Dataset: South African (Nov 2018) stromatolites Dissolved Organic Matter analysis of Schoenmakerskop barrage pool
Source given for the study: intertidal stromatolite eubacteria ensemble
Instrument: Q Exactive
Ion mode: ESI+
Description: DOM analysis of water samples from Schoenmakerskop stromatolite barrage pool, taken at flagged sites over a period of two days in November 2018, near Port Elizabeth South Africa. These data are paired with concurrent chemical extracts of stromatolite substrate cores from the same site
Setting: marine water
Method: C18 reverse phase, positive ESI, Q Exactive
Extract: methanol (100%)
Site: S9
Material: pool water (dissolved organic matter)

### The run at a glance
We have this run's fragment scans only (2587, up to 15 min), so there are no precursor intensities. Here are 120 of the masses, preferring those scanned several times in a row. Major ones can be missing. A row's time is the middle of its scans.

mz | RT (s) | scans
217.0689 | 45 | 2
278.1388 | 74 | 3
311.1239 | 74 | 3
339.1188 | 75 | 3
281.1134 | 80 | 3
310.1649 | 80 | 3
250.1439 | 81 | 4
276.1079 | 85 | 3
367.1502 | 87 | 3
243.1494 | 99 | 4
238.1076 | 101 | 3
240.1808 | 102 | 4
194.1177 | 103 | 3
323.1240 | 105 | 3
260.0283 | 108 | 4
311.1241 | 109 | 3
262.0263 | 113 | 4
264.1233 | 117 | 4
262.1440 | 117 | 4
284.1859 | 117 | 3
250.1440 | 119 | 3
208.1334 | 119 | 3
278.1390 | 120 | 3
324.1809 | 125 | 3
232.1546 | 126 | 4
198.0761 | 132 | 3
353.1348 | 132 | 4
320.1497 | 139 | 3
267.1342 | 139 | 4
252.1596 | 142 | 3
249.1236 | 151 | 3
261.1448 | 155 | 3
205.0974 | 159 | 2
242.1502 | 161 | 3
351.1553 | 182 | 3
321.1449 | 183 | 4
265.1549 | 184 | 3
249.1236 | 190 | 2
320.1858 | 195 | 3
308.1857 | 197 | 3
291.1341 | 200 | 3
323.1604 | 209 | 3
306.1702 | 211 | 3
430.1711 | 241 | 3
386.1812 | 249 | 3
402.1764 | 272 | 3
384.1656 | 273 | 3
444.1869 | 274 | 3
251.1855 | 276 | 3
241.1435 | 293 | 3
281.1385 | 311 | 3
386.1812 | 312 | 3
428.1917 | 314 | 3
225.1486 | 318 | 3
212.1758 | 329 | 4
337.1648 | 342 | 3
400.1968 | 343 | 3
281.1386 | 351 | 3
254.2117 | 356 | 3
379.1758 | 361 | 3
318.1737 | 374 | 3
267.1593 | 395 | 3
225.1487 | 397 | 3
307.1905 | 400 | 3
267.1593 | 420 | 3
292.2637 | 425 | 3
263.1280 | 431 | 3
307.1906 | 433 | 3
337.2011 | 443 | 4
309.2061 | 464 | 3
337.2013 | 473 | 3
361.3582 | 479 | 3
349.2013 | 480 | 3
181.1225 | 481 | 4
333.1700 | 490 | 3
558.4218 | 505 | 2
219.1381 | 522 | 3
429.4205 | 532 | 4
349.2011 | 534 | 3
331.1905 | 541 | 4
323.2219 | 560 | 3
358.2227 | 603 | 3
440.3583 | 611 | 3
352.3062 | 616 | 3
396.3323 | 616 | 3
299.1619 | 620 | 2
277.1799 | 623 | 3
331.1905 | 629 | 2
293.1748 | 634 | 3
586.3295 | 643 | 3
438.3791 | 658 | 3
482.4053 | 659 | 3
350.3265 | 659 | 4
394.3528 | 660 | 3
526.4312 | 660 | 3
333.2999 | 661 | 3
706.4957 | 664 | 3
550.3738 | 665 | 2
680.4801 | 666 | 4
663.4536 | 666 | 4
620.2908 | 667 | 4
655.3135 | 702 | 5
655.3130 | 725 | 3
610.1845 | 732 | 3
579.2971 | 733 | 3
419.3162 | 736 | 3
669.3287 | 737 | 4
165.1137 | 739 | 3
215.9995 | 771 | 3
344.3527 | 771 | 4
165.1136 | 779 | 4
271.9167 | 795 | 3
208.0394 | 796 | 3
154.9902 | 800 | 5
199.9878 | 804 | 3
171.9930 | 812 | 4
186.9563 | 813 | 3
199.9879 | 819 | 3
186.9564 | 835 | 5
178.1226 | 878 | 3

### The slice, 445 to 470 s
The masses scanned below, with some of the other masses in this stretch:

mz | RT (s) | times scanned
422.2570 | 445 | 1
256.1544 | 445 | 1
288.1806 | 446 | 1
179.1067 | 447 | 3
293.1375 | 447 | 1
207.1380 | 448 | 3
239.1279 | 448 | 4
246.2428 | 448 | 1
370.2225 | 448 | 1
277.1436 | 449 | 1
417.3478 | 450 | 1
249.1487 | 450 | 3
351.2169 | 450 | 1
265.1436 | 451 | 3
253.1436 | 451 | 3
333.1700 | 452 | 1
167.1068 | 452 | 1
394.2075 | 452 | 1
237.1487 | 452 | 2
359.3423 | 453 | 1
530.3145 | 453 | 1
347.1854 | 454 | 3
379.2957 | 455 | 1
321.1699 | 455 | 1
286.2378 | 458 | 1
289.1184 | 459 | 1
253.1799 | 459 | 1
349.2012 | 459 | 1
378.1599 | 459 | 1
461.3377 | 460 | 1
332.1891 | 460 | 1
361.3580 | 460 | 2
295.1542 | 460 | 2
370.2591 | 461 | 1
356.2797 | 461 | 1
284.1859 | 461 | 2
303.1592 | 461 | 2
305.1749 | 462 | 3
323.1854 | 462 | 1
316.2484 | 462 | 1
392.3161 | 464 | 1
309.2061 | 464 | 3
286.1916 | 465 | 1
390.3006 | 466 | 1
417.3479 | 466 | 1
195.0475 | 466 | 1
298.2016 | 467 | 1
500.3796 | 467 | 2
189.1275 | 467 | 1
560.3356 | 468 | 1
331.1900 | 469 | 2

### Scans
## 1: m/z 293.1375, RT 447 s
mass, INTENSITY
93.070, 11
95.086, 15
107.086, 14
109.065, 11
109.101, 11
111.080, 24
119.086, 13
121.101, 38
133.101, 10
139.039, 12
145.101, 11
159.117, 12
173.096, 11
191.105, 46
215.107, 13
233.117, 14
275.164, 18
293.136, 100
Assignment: Ion C14H22NaO5+, likely [M+Na]+ of C14H22O5; structure open. Estimated probability 0.91.
Fragment ions: 293.136 C14H22NaO5+ (precursor) | 233.117 C14H17O3+ | 215.107 C14H15O2+ | 191.105 C10H16NaO2+ (C4H6O3 lost) | 173.096 C12H13O+ | 159.117 C12H15+ | 145.101 C11H13+ | 139.039 C7H7O3+ (C7H15NaO2 lost) | 133.101 C10H13+ (C4H9NaO5 lost) | 121.101 C9H13+ (C5H9NaO5 lost) | 119.086 C9H11+ (C5H11NaO5 lost) | 111.080 C7H11O+ (C7H11NaO4 lost) | 109.101 C8H13+ (C6H9NaO5 lost) | 109.065 C7H9O+ (C7H13NaO4 lost) | 107.086 C8H11+ (C6H11NaO5 lost) | 95.086 C7H11+ (C7H11NaO5 lost) | 93.070 C7H9+

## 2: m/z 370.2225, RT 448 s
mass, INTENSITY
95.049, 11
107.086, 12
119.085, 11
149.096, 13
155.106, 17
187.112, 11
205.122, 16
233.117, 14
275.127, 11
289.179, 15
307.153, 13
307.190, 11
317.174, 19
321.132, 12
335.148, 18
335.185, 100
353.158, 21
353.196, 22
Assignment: Ion C19H32NO6+, likely [M+NH4]+ of C19H28O6; structure open. Estimated probability 0.94.
Fragment ions: 353.196 C19H29O6+ (NH3 lost) | 335.185 C19H27O5+ (H2O + NH3 lost) | 317.174 C19H25O4+ (2 H2O + NH3 lost) | 307.190 C18H27O4+ (CH5NO2 lost) | 307.153 C17H23O5+ | 289.179 C18H25O3+ | 275.127 C16H19O4+ | 205.122 C13H17O2+ (C6H15NO4 lost) | 187.112 C13H15O+ | 155.106 C9H15O2+ | 149.096 C10H13O+ | 119.085 C9H11+ | 107.086 C8H11+ | 95.049 C6H7O+

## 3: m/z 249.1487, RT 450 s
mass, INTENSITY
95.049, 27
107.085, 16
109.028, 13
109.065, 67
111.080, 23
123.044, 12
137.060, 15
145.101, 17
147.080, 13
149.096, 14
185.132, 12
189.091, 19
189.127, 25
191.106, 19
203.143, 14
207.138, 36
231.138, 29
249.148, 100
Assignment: Composition C15H21O3+; not identified further. Estimated probability 1.00.
Fragment ions: 249.148 C15H21O3+ (precursor) | 231.138 C15H19O2+ (H2O lost) | 207.138 C13H19O2+ (C2H2O lost) | 203.143 C14H19O+ (CH2O2 lost) | 191.106 C12H15O2+ (C3H6O lost) | 189.127 C13H17O+ (C2H4O2 lost) | 189.091 C12H13O2+ (C3H8O lost) | 185.132 C14H17+ (CH2O2 + H2O lost) | 149.096 C10H13O+ (C5H8O2 lost) | 147.080 C10H11O+ (C5H10O2 lost) | 145.101 C11H13+ (C4H8O3 lost) | 137.060 C8H9O2+ (C7H12O lost) | 123.044 C7H7O2+ (C8H14O lost) | 111.080 C7H11O+ (C8H10O2 lost) | 109.065 C7H9O+ (C8H12O2 lost) | 109.028 C6H5O2+ (C9H16O lost) | 107.085 C8H11+ (C7H10O3 lost) | 95.049 C6H7O+ (C9H14O2 lost)

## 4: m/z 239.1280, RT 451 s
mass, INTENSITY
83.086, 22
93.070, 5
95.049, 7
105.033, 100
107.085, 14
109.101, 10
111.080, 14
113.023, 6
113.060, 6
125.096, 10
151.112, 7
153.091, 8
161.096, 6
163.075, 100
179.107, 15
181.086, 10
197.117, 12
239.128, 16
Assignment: Ion C13H19O4+, likely [M+H]+ of C13H18O4; structure open. Estimated probability 0.98. Likely class: Benzene and substituted derivatives.
Fragment ions: 239.128 C13H19O4+ (precursor) | 197.117 C11H17O3+ (C2H2O lost) | 181.086 C10H13O3+ (C3H6O lost) | 179.107 C11H15O2+ (C2H4O2 lost) | 163.075 C10H11O2+ (C3H8O2 lost) | 161.096 C11H13O+ (C2H6O3 lost) | 153.091 C9H13O2+ (C4H6O2 lost) | 151.112 C10H15O+ (C3H4O3 lost) | 125.096 C8H13O+ (C5H6O3 lost) | 113.060 C6H9O2+ (C7H10O2 lost) | 113.023 C5H5O3+ (C8H14O lost) | 111.080 C7H11O+ (C6H8O3 lost) | 109.101 C8H13+ (C5H6O4 lost) | 107.085 C8H11+ (C5H8O4 lost) | 105.033 C7H5O+ (C6H14O3 lost) | 95.049 C6H7O+ (C7H12O3 lost) | 93.070 C7H9+ (C6H10O4 lost) | 83.086 C6H11+ (C7H8O4 lost)

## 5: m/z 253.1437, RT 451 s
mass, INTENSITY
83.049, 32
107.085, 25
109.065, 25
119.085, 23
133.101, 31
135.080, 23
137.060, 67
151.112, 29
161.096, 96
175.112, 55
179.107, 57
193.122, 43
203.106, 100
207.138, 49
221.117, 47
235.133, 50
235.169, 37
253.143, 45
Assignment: Composition C14H21O4+; not identified further. Estimated probability 1.00.
Fragment ions: 253.143 C14H21O4+ (precursor) | 235.133 C14H19O3+ (H2O lost) | 221.117 C13H17O3+ (CH4O lost) | 207.138 C13H19O2+ (CH2O2 lost) | 203.106 C13H15O2+ | 193.122 C12H17O2+ (C2H4O2 lost) | 179.107 C11H15O2+ (C3H6O2 lost) | 175.112 C12H15O+ (C2H6O3 lost) | 161.096 C11H13O+ (C3H8O3 lost) | 151.112 C10H15O+ (C4H6O3 lost) | 137.060 C8H9O2+ (C6H12O2 lost) | 135.080 C9H11O+ (C5H10O3 lost) | 133.101 C10H13+ (C4H8O4 lost) | 119.085 C9H11+ (C5H10O4 lost) | 109.065 C7H9O+ (C7H12O3 lost) | 107.085 C8H11+ (C6H10O4 lost) | 83.049 C5H7O+ (C9H14O3 lost)

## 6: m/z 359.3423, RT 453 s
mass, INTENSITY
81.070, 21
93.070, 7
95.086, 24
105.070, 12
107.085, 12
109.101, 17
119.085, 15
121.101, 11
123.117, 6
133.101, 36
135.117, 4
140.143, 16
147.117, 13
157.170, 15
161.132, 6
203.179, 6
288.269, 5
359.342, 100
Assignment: Ion C24H43N2+, likely [M+H]+ of C24H42N2; structure open. Estimated probability 0.84.
Fragment ions: 359.342 C24H43N2+ (precursor) | 288.269 C20H34N+ (C4H9N lost) | 203.179 C15H23+ (C9H20N2 lost) | 161.132 C12H17+ (C12H26N2 lost) | 157.170 C9H21N2+ | 147.117 C11H15+ | 140.143 C9H18N+ | 135.117 C10H15+ | 133.101 C10H13+ | 123.117 C9H15+ | 121.101 C9H13+ | 119.085 C9H11+ | 109.101 C8H13+ | 107.085 C8H11+ | 105.070 C8H9+ | 95.086 C7H11+ | 93.070 C7H9+ | 81.070 C6H9+

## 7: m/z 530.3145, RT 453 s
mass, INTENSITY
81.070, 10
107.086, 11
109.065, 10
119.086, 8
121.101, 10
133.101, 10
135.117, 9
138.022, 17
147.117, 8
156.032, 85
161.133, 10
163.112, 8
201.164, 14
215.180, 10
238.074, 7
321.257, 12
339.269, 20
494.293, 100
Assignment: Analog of Taurodeoxycholic acid (CC(CCC(=O)NCCS(=O)(=O)O)C1CCC2C3CCC4CC(O)CCC4(C)C3CC(O)C12C); mass difference +30.0106, +CH2O. (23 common, 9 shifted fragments) That gives C27H47NO7S ([M+H]+). The formula is firmer than the structure.
Fragment ions: 494.293 C27H44NO5S+ (2 H2O lost) | 339.269 C24H35O+ | 321.257 C24H33+ | 238.074 C8H16NO5S+ | 215.180 C16H23+ | 201.164 C15H21+ | 163.112 C11H15O+ | 161.133 C12H17+ | 156.032 C3H10NO4S+ | 147.117 C11H15+ | 138.022 C3H8NO3S+ | 135.117 C10H15+ | 133.101 C10H13+ | 121.101 C9H13+ | 119.086 C9H11+ | 109.065 C7H9O+ | 107.086 C8H11+ | 81.070 C6H9+

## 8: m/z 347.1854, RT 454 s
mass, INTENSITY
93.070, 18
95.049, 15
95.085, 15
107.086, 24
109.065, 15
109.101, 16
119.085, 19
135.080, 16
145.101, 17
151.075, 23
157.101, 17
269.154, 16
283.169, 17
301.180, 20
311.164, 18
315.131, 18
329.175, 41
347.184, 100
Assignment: The ion is best explained as C20H27O5+.
Fragment ions: 347.184 C20H27O5+ (precursor) | 329.175 C20H25O4+ (H2O lost) | 311.164 C20H23O3+ (2 H2O lost) | 301.180 C19H25O3+ (CH2O2 lost) | 283.169 C19H23O2+ (CH2O2 + H2O lost) | 269.154 C18H21O2+ (C2H6O3 lost) | 157.101 C12H13+ (C8H14O5 lost) | 151.075 C9H11O2+ (C11H16O3 lost) | 145.101 C11H13+ | 135.080 C9H11O+ | 119.085 C9H11+ | 109.101 C8H13+ | 109.065 C7H9O+ | 107.086 C8H11+ | 95.085 C7H11+ | 95.049 C6H7O+ | 93.070 C7H9+

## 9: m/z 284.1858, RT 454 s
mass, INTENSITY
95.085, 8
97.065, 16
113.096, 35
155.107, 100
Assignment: Composition C15H26NO4+; not identified further. Estimated probability 1.00.
Fragment ions: 155.107 C9H15O2+ (C6H11NO2 lost) | 113.096 C7H13O+ (C8H13NO3 lost) | 97.065 C6H9O+ (C9H17NO3 lost) | 95.085 C7H11+ (C8H15NO4 lost)

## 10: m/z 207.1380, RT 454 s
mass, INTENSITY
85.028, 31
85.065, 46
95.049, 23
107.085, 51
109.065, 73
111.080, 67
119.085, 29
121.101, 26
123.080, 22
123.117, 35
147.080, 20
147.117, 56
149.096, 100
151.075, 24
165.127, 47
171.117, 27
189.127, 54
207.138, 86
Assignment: Composition C13H19O2+; not identified further. Estimated probability 1.00.
Fragment ions: 207.138 C13H19O2+ (precursor) | 189.127 C13H17O+ (H2O lost) | 171.117 C13H15+ (2 H2O lost) | 165.127 C11H17O+ (C2H2O lost) | 151.075 C9H11O2+ (C4H8 lost) | 149.096 C10H13O+ (C3H6O lost) | 147.117 C11H15+ (C2H4O2 lost) | 147.080 C10H11O+ (C3H8O lost) | 123.117 C9H15+ (C4H4O2 lost) | 123.080 C8H11O+ (C5H8O lost) | 121.101 C9H13+ (C4H6O2 lost) | 119.085 C9H11+ (C4H8O2 lost) | 111.080 C7H11O+ (C6H8O lost) | 109.065 C7H9O+ (C6H10O lost) | 107.085 C8H11+ (C5H8O2 lost) | 95.049 C6H7O+ (C7H12O lost) | 85.065 C5H9O+ (C8H10O lost) | 85.028 C4H5O2+ (C9H14 lost)

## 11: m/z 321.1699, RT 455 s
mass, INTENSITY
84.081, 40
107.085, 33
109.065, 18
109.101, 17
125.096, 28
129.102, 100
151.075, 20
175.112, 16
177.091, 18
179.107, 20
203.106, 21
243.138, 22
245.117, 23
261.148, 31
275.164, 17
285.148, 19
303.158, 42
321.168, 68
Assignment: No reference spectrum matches. Formula: undetermined. Losses from the precursor: H2O to 303.158, 2 H2O to 285.148, CH2O2 to 275.164, C2H4O2 to 261.148. Small ions: 151.075 C9H11O2+, 129.102 C6H13N2O+, 125.096 C8H13O+, 109.101 C8H13+, 109.065 C7H9O+, 107.085 C8H11+, 84.081 C5H10N+. Commonly read as 84.081 (lysine or pipecolate immonium), though other structures fit.

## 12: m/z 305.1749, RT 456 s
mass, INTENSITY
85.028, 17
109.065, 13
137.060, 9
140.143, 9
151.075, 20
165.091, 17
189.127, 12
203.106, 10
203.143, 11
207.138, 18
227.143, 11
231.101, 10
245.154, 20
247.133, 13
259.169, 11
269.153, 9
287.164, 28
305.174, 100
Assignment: Composition C18H25O4+; not identified further. Estimated probability 1.00.
Fragment ions: 305.174 C18H25O4+ (precursor) | 287.164 C18H23O3+ (H2O lost) | 269.153 C18H21O2+ (2 H2O lost) | 259.169 C17H23O2+ (CH2O2 lost) | 247.133 C15H19O3+ (C3H6O lost) | 245.154 C16H21O2+ (C2H4O2 lost) | 231.101 C14H15O3+ (C4H10O lost) | 227.143 C16H19O+ (C2H6O3 lost) | 207.138 C13H19O2+ (C5H6O2 lost) | 203.143 C14H19O+ (C4H6O3 lost) | 203.106 C13H15O2+ (C5H10O2 lost) | 189.127 C13H17O+ (C5H8O3 lost) | 165.091 C10H13O2+ (C8H12O2 lost) | 151.075 C9H11O2+ (C9H14O2 lost) | 137.060 C8H9O2+ (C10H16O2 lost) | 109.065 C7H9O+ (C11H16O3 lost) | 85.028 C4H5O2+

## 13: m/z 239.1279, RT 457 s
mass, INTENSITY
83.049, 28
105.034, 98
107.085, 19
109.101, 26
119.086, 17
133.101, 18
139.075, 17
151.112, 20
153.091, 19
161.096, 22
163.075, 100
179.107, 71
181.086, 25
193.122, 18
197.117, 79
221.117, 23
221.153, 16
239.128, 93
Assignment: Ion C13H19O4+, likely [M+H]+ of C13H18O4; structure open. Estimated probability 0.97. Likely class: Benzene and substituted derivatives.
Fragment ions: 239.128 C13H19O4+ (precursor) | 221.117 C13H17O3+ (H2O lost) | 197.117 C11H17O3+ (C2H2O lost) | 193.122 C12H17O2+ (CH2O2 lost) | 181.086 C10H13O3+ (C3H6O lost) | 179.107 C11H15O2+ (C2H4O2 lost) | 163.075 C10H11O2+ (C3H8O2 lost) | 161.096 C11H13O+ (C2H6O3 lost) | 153.091 C9H13O2+ (C4H6O2 lost) | 151.112 C10H15O+ (C3H4O3 lost) | 139.075 C8H11O2+ (C5H8O2 lost) | 133.101 C10H13+ (C3H6O4 lost) | 119.086 C9H11+ (C4H8O4 lost) | 109.101 C8H13+ (C5H6O4 lost) | 107.085 C8H11+ (C5H8O4 lost) | 105.034 C7H5O+ (C6H14O3 lost) | 83.049 C5H7O+ (C8H12O3 lost)

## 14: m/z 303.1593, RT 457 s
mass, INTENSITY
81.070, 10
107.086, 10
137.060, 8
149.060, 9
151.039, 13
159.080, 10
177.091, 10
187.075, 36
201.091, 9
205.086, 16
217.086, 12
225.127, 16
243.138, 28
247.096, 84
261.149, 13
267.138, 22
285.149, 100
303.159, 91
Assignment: Composition C18H23O4+; not identified further. Estimated probability 1.00.
Fragment ions: 303.159 C18H23O4+ (precursor) | 285.149 C18H21O3+ (H2O lost) | 267.138 C18H19O2+ (2 H2O lost) | 261.149 C16H21O3+ (C2H2O lost) | 247.096 C14H15O4+ (C4H8 lost) | 243.138 C16H19O2+ (C2H4O2 lost) | 225.127 C16H17O+ (C2H6O3 lost) | 217.086 C13H13O3+ (C5H10O lost) | 205.086 C12H13O3+ (C6H10O lost) | 201.091 C13H13O2+ (C5H10O2 lost) | 187.075 C12H11O2+ (C6H12O2 lost) | 177.091 C11H13O2+ (C7H10O2 lost) | 159.080 C11H11O+ (C7H12O3 lost) | 151.039 C8H7O3+ (C10H16O lost) | 149.060 C9H9O2+ (C9H14O2 lost) | 137.060 C8H9O2+ (C10H14O2 lost) | 107.086 C8H11+ (C10H12O4 lost) | 81.070 C6H9+

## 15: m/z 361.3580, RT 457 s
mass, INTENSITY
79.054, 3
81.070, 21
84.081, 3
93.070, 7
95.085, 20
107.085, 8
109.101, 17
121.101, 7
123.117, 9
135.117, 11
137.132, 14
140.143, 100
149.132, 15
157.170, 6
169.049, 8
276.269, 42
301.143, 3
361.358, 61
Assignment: Ion C24H45N2+, likely [M+H]+ of C24H44N2; structure open. Estimated probability 0.97.
Fragment ions: 361.358 C24H45N2+ (precursor) | 276.269 C19H34N+ (C5H11N lost) | 157.170 C9H21N2+ | 149.132 C11H17+ | 140.143 C9H18N+ | 137.132 C10H17+ | 135.117 C10H15+ | 123.117 C9H15+ | 121.101 C9H13+ | 109.101 C8H13+ | 107.085 C8H11+ | 95.085 C7H11+ | 93.070 C7H9+ | 81.070 C6H9+

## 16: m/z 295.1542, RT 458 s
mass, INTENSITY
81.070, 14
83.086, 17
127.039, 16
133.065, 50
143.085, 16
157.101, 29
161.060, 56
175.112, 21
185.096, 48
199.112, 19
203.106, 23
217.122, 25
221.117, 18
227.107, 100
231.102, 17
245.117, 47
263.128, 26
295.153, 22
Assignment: Composition C16H23O5+; not identified further. Estimated probability 1.00.
Fragment ions: 295.153 C16H23O5+ (precursor) | 263.128 C15H19O4+ (CH4O lost) | 245.117 C15H17O3+ | 231.102 C14H15O3+ | 227.107 C15H15O2+ | 221.117 C13H17O3+ (C3H6O2 lost) | 217.122 C14H17O2+ (C2H6O3 lost) | 203.106 C13H15O2+ (C3H8O3 lost) | 199.112 C14H15O+ | 185.096 C13H13O+ | 175.112 C12H15O+ (C4H8O4 lost) | 161.060 C10H9O2+ (C6H14O3 lost) | 157.101 C12H13+ (C4H10O5 lost) | 143.085 C11H11+ (C5H12O5 lost) | 133.065 C9H9O+ (C7H14O4 lost) | 127.039 C6H7O3+ (C10H16O2 lost) | 83.086 C6H11+ | 81.070 C6H9+

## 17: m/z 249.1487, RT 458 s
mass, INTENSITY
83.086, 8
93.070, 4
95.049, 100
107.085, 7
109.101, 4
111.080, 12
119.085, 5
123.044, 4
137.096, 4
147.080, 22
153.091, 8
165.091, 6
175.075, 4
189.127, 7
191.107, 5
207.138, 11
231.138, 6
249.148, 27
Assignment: Composition C15H21O3+; not identified further. Estimated probability 1.00.
Fragment ions: 249.148 C15H21O3+ (precursor) | 231.138 C15H19O2+ (H2O lost) | 207.138 C13H19O2+ (C2H2O lost) | 191.107 C12H15O2+ (C3H6O lost) | 189.127 C13H17O+ (C2H4O2 lost) | 175.075 C11H11O2+ (C4H10O lost) | 165.091 C10H13O2+ (C5H8O lost) | 153.091 C9H13O2+ (C6H8O lost) | 147.080 C10H11O+ (C5H10O2 lost) | 137.096 C9H13O+ (C6H8O2 lost) | 123.044 C7H7O2+ (C8H14O lost) | 119.085 C9H11+ (C6H10O3 lost) | 111.080 C7H11O+ (C8H10O2 lost) | 109.101 C8H13+ (C7H8O3 lost) | 107.085 C8H11+ (C7H10O3 lost) | 95.049 C6H7O+ (C9H14O2 lost) | 83.086 C6H11+ (C9H10O3 lost)

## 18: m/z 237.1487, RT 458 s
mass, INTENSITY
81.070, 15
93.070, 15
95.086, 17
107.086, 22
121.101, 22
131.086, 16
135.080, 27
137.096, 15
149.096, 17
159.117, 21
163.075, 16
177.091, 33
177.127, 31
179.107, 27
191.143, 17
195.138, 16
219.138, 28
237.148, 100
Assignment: Ion C14H21O3+, likely [M+H]+ of C14H20O3; structure open. Estimated probability 0.83.
Fragment ions: 237.148 C14H21O3+ (precursor) | 219.138 C14H19O2+ (H2O lost) | 195.138 C12H19O2+ (C2H2O lost) | 191.143 C13H19O+ (CH2O2 lost) | 179.107 C11H15O2+ (C3H6O lost) | 177.127 C12H17O+ (C2H4O2 lost) | 177.091 C11H13O2+ (C3H8O lost) | 163.075 C10H11O2+ (C4H10O lost) | 159.117 C12H15+ (C2H6O3 lost) | 149.096 C10H13O+ (C4H8O2 lost) | 137.096 C9H13O+ (C5H8O2 lost) | 135.080 C9H11O+ (C5H10O2 lost) | 131.086 C10H11+ (C4H10O3 lost) | 121.101 C9H13+ (C5H8O3 lost) | 107.086 C8H11+ (C6H10O3 lost) | 95.086 C7H11+ (C7H10O3 lost) | 93.070 C7H9+ (C7H12O3 lost) | 81.070 C6H9+ (C8H12O3 lost)
Ranked candidates for C14H20O3 [M+H]+: CC(=O)C=C(C)C12OOC(C=C1C)CC2(C)C, p=11% | foedanolide, CCCCC1C(=O)C(C)=C(C)C12CCC(=O)O2, p=4% | other, p=85%

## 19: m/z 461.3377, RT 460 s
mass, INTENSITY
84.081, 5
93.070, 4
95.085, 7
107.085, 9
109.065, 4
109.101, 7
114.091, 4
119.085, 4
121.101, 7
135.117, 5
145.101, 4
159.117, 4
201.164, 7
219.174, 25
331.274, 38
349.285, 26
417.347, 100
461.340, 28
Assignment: Composition C27H45N2O4+; not identified further. Estimated probability 0.95.
Fragment ions: 461.340 C27H45N2O4+ (precursor) | 417.347 C26H45N2O2+ (CO2 lost) | 349.285 C21H37N2O2+ (C6H8O2 lost) | 331.274 C21H35N2O+ (C6H10O3 lost) | 219.174 C15H23O+ | 201.164 C15H21+ | 159.117 C12H15+ | 145.101 C11H13+ | 135.117 C10H15+ | 121.101 C9H13+ | 119.085 C9H11+ | 109.101 C8H13+ | 107.085 C8H11+ | 95.085 C7H11+ | 93.070 C7H9+ | 84.081 C5H10N+

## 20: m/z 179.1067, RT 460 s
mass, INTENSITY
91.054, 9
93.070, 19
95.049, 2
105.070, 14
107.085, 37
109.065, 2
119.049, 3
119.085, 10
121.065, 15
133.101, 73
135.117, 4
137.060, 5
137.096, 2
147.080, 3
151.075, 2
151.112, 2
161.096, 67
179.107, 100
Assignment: Composition C11H15O2+; not identified further. Estimated probability 1.00.
Fragment ions: 179.107 C11H15O2+ (precursor) | 161.096 C11H13O+ (H2O lost) | 147.080 C10H11O+ (CH4O lost) | 137.060 C8H9O2+ (C3H6 lost) | 135.117 C10H15+ (CO2 lost) | 133.101 C10H13+ (CH2O2 lost) | 121.065 C8H9O+ (C3H6O lost) | 119.085 C9H11+ (C2H4O2 lost) | 107.085 C8H11+ (C3H4O2 lost) | 105.070 C8H9+ (C3H6O2 lost) | 93.070 C7H9+ (C4H6O2 lost) | 91.054 C7H7+ (C4H8O2 lost)

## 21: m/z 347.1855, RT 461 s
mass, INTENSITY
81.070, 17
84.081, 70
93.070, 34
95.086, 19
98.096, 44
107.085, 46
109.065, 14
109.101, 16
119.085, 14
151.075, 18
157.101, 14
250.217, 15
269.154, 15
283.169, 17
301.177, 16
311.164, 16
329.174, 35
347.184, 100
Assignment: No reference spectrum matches. Formula: undetermined. Losses from the precursor: H2O to 329.174, 2 H2O to 311.164, CH2O2 + H2O to 283.169. Small ions: 157.101 C12H13+, 151.075 C9H11O2+, 119.085 C9H11+, 109.101 C8H13+, 109.065 C7H9O+, 107.085 C8H11+, 98.096 C6H12N+, 95.086 C7H11+, 93.070 C7H9+, 84.081 C5H10N+, 81.070 C6H9+. Commonly read as 84.081 (lysine or pipecolate immonium), though other structures fit.

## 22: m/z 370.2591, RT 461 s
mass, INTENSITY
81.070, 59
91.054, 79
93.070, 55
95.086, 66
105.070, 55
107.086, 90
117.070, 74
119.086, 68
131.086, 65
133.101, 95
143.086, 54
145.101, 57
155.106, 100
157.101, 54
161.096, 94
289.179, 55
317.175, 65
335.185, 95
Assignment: Ion C20H36NO5+, likely [M+NH4]+ of C20H32O5; structure open. Estimated probability 0.93.
Fragment ions: 289.179 C18H25O3+ | 161.096 C11H13O+ | 157.101 C12H13+ | 155.106 C9H15O2+ | 145.101 C11H13+ | 143.086 C11H11+ | 133.101 C10H13+ | 131.086 C10H11+ | 119.086 C9H11+ | 117.070 C9H9+ | 107.086 C8H11+ | 105.070 C8H9+ | 95.086 C7H11+ | 93.070 C7H9+ | 91.054 C7H7+ | 81.070 C6H9+

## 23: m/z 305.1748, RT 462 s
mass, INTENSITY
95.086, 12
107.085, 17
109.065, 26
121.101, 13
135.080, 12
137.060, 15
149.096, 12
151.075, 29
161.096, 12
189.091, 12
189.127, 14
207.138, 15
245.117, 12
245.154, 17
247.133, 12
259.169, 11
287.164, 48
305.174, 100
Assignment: Composition C18H25O4+; not identified further. Estimated probability 1.00.
Fragment ions: 305.174 C18H25O4+ (precursor) | 287.164 C18H23O3+ (H2O lost) | 259.169 C17H23O2+ (CH2O2 lost) | 247.133 C15H19O3+ (C3H6O lost) | 245.154 C16H21O2+ (C2H4O2 lost) | 245.117 C15H17O3+ (C3H8O lost) | 207.138 C13H19O2+ (C5H6O2 lost) | 189.127 C13H17O+ (C5H8O3 lost) | 189.091 C12H13O2+ (C6H12O2 lost) | 161.096 C11H13O+ (C7H12O3 lost) | 151.075 C9H11O2+ (C9H14O2 lost) | 149.096 C10H13O+ (C8H12O3 lost) | 137.060 C8H9O2+ (C10H16O2 lost) | 135.080 C9H11O+ (C9H14O3 lost) | 121.101 C9H13+ (C9H12O4 lost) | 109.065 C7H9O+ (C11H16O3 lost) | 107.085 C8H11+ (C10H14O4 lost) | 95.086 C7H11+

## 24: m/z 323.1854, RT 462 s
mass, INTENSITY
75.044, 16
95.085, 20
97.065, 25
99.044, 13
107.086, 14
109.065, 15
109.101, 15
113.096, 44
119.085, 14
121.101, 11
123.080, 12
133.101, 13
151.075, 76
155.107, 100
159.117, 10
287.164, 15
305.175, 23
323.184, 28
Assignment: Composition C18H27O5+; not identified further. Estimated probability 0.99.
Fragment ions: 323.184 C18H27O5+ (precursor) | 305.175 C18H25O4+ (H2O lost) | 287.164 C18H23O3+ (2 H2O lost) | 159.117 C12H15+ (C6H12O5 lost) | 155.107 C9H15O2+ (C9H12O3 lost) | 151.075 C9H11O2+ (C9H16O3 lost) | 133.101 C10H13+ (C8H14O5 lost) | 123.080 C8H11O+ | 121.101 C9H13+ | 119.085 C9H11+ | 113.096 C7H13O+ | 109.101 C8H13+ | 109.065 C7H9O+ | 107.086 C8H11+ | 99.044 C5H7O2+ | 97.065 C6H9O+ | 95.085 C7H11+ | 75.044 C3H7O2+

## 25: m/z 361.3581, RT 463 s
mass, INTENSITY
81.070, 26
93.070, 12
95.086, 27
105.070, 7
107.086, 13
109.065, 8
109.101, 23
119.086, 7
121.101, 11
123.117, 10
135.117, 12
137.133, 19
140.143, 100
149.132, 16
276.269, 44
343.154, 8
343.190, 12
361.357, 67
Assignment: Ion C24H45N2+, likely [M+H]+ of C24H44N2; structure open. A better scan would help confirm this. Estimated probability 0.91.
Fragment ions: 361.357 C24H45N2+ (precursor) | 276.269 C19H34N+ (C5H11N lost) | 149.132 C11H17+ | 140.143 C9H18N+ | 137.133 C10H17+ | 135.117 C10H15+ | 123.117 C9H15+ | 121.101 C9H13+ | 119.086 C9H11+ | 109.101 C8H13+ | 107.086 C8H11+ | 105.070 C8H9+ | 95.086 C7H11+ | 93.070 C7H9+ | 81.070 C6H9+

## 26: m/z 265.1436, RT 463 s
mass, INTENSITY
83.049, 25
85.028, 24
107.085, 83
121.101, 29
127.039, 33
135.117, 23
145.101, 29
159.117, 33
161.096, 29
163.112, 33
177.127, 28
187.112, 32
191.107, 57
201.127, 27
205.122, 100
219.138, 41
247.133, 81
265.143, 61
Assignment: Composition C15H21O4+; not identified further. Estimated probability 1.00.
Fragment ions: 265.143 C15H21O4+ (precursor) | 247.133 C15H19O3+ (H2O lost) | 219.138 C14H19O2+ (CH2O2 lost) | 205.122 C13H17O2+ (C2H4O2 lost) | 201.127 C14H17O+ (CH2O2 + H2O lost) | 191.107 C12H15O2+ (C3H6O2 lost) | 187.112 C13H15O+ (C2H6O3 lost) | 177.127 C12H17O+ (C3H4O3 lost) | 163.112 C11H15O+ (C4H6O3 lost) | 161.096 C11H13O+ (C4H8O3 lost) | 159.117 C12H15+ (C3H6O4 lost) | 145.101 C11H13+ (C4H8O4 lost) | 135.117 C10H15+ (C5H6O4 lost) | 127.039 C6H7O3+ (C9H14O lost) | 121.101 C9H13+ (C6H8O4 lost) | 107.085 C8H11+ (C7H10O4 lost) | 85.028 C4H5O2+ (C11H16O2 lost) | 83.049 C5H7O+ (C10H14O3 lost)

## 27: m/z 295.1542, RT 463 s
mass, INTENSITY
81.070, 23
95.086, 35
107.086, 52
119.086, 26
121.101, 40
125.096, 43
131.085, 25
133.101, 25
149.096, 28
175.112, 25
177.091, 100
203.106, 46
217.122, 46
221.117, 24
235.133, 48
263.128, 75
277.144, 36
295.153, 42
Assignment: Composition C16H23O5+; not identified further. Estimated probability 0.98.
Fragment ions: 295.153 C16H23O5+ (precursor) | 277.144 C16H21O4+ (H2O lost) | 263.128 C15H19O4+ (CH4O lost) | 235.133 C14H19O3+ (C2H4O2 lost) | 221.117 C13H17O3+ (C3H6O2 lost) | 217.122 C14H17O2+ (C2H6O3 lost) | 203.106 C13H15O2+ (C3H8O3 lost) | 177.091 C11H13O2+ (C5H10O3 lost) | 175.112 C12H15O+ (C4H8O4 lost) | 149.096 C10H13O+ (C6H10O4 lost) | 133.101 C10H13+ (C6H10O5 lost) | 131.085 C10H11+ (C6H12O5 lost) | 125.096 C8H13O+ (C8H10O4 lost) | 121.101 C9H13+ (C7H10O5 lost) | 119.086 C9H11+ (C7H12O5 lost) | 107.086 C8H11+ (C8H12O5 lost) | 95.086 C7H11+ | 81.070 C6H9+
Ranked candidates for C16H22O5 [M+H]+: COC12CC34OC3CCC(C)C4(C)C(O)C1=C(C)C(=O)O2, p=8% | COC(=O)C1C2C(=O)C(C)(C)C(C(C)=C2C)C1C(=O)OC, p=4% | other, p=88%

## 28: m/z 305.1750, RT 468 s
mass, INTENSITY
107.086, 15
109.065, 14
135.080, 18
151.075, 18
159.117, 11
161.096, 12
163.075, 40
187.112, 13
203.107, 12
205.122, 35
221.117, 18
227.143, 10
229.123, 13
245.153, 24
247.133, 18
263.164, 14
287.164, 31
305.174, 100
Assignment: Composition C18H25O4+; not identified further. Estimated probability 1.00.
Fragment ions: 305.174 C18H25O4+ (precursor) | 287.164 C18H23O3+ (H2O lost) | 263.164 C16H23O3+ (C2H2O lost) | 247.133 C15H19O3+ (C3H6O lost) | 245.153 C16H21O2+ (C2H4O2 lost) | 229.123 C15H17O2+ (C3H8O2 lost) | 227.143 C16H19O+ (C2H6O3 lost) | 221.117 C13H17O3+ (C5H8O lost) | 205.122 C13H17O2+ (C5H8O2 lost) | 203.107 C13H15O2+ (C5H10O2 lost) | 187.112 C13H15O+ (C5H10O3 lost) | 163.075 C10H11O2+ (C8H14O2 lost) | 161.096 C11H13O+ (C7H12O3 lost) | 159.117 C12H15+ (C6H10O4 lost) | 151.075 C9H11O2+ (C9H14O2 lost) | 135.080 C9H11O+ (C9H14O3 lost) | 109.065 C7H9O+ (C11H16O3 lost) | 107.086 C8H11+ (C10H14O4 lost)

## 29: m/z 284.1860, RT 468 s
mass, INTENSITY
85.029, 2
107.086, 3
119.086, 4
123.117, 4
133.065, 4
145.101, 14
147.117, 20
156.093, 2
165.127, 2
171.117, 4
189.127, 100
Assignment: Composition C15H26NO4+; not identified further. Estimated probability 1.00.
Fragment ions: 189.127 C13H17O+ | 171.117 C13H15+ | 147.117 C11H15+ (C4H11NO4 lost) | 145.101 C11H13+ | 133.065 C9H9O+ | 123.117 C9H15+ (C6H11NO4 lost) | 119.086 C9H11+ (C6H15NO4 lost)

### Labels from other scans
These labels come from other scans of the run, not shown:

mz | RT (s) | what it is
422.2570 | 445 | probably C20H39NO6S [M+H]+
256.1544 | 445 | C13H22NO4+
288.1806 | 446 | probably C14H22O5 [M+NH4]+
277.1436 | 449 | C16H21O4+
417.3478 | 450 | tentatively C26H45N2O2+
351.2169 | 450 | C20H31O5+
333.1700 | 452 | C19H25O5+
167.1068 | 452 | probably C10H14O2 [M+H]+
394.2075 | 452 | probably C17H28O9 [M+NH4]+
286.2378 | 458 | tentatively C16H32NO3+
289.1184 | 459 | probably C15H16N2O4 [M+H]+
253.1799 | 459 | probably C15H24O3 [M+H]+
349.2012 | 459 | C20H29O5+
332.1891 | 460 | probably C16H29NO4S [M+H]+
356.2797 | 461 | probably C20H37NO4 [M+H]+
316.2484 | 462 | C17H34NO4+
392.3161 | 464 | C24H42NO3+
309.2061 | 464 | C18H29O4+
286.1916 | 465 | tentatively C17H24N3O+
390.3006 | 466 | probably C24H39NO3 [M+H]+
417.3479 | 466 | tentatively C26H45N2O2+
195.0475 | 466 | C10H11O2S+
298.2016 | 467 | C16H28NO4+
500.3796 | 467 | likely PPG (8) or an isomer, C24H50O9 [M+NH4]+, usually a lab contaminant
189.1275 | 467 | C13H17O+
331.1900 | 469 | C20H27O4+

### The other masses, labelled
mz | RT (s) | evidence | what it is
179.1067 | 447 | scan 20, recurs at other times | C11H15O2+ (perhaps background, or a peak's tail)
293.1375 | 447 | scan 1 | probably C14H22O5 [M+Na]+
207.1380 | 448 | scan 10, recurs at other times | C13H19O2+ (perhaps background, or a peak's tail)
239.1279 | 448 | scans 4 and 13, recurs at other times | probably C13H18O4 [M+H]+ (perhaps background, or a peak's tail)
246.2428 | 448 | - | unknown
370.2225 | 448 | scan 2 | probably C19H28O6 [M+NH4]+
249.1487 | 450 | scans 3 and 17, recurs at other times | C15H21O3+ (perhaps background, or a peak's tail)
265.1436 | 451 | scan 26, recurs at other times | C15H21O4+ (perhaps background, or a peak's tail)
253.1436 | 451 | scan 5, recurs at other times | C14H21O4+ (perhaps background, or a peak's tail)
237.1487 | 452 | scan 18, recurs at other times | probably C14H20O3 [M+H]+ (perhaps background, or a peak's tail)
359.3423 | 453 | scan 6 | probably C24H42N2 [M+H]+
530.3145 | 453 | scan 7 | probably C27H47NO7S [M+H]+
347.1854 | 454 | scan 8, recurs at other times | C20H27O5+ (perhaps background, or a peak's tail)
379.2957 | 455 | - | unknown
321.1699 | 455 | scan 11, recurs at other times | unknown (perhaps background, or a peak's tail)
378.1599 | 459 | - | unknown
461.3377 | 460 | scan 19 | C27H45N2O4+
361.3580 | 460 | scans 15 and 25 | probably C24H44N2 [M+H]+
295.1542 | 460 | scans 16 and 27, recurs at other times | C16H23O5+ (perhaps background, or a peak's tail)
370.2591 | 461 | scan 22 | probably C20H32O5 [M+NH4]+
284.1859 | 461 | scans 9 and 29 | C15H26NO4+
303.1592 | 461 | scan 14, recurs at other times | C18H23O4+ (perhaps background, or a peak's tail)
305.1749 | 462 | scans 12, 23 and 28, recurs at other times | C18H25O4+ (perhaps background, or a peak's tail)
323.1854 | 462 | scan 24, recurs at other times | C18H27O5+ (perhaps background, or a peak's tail)
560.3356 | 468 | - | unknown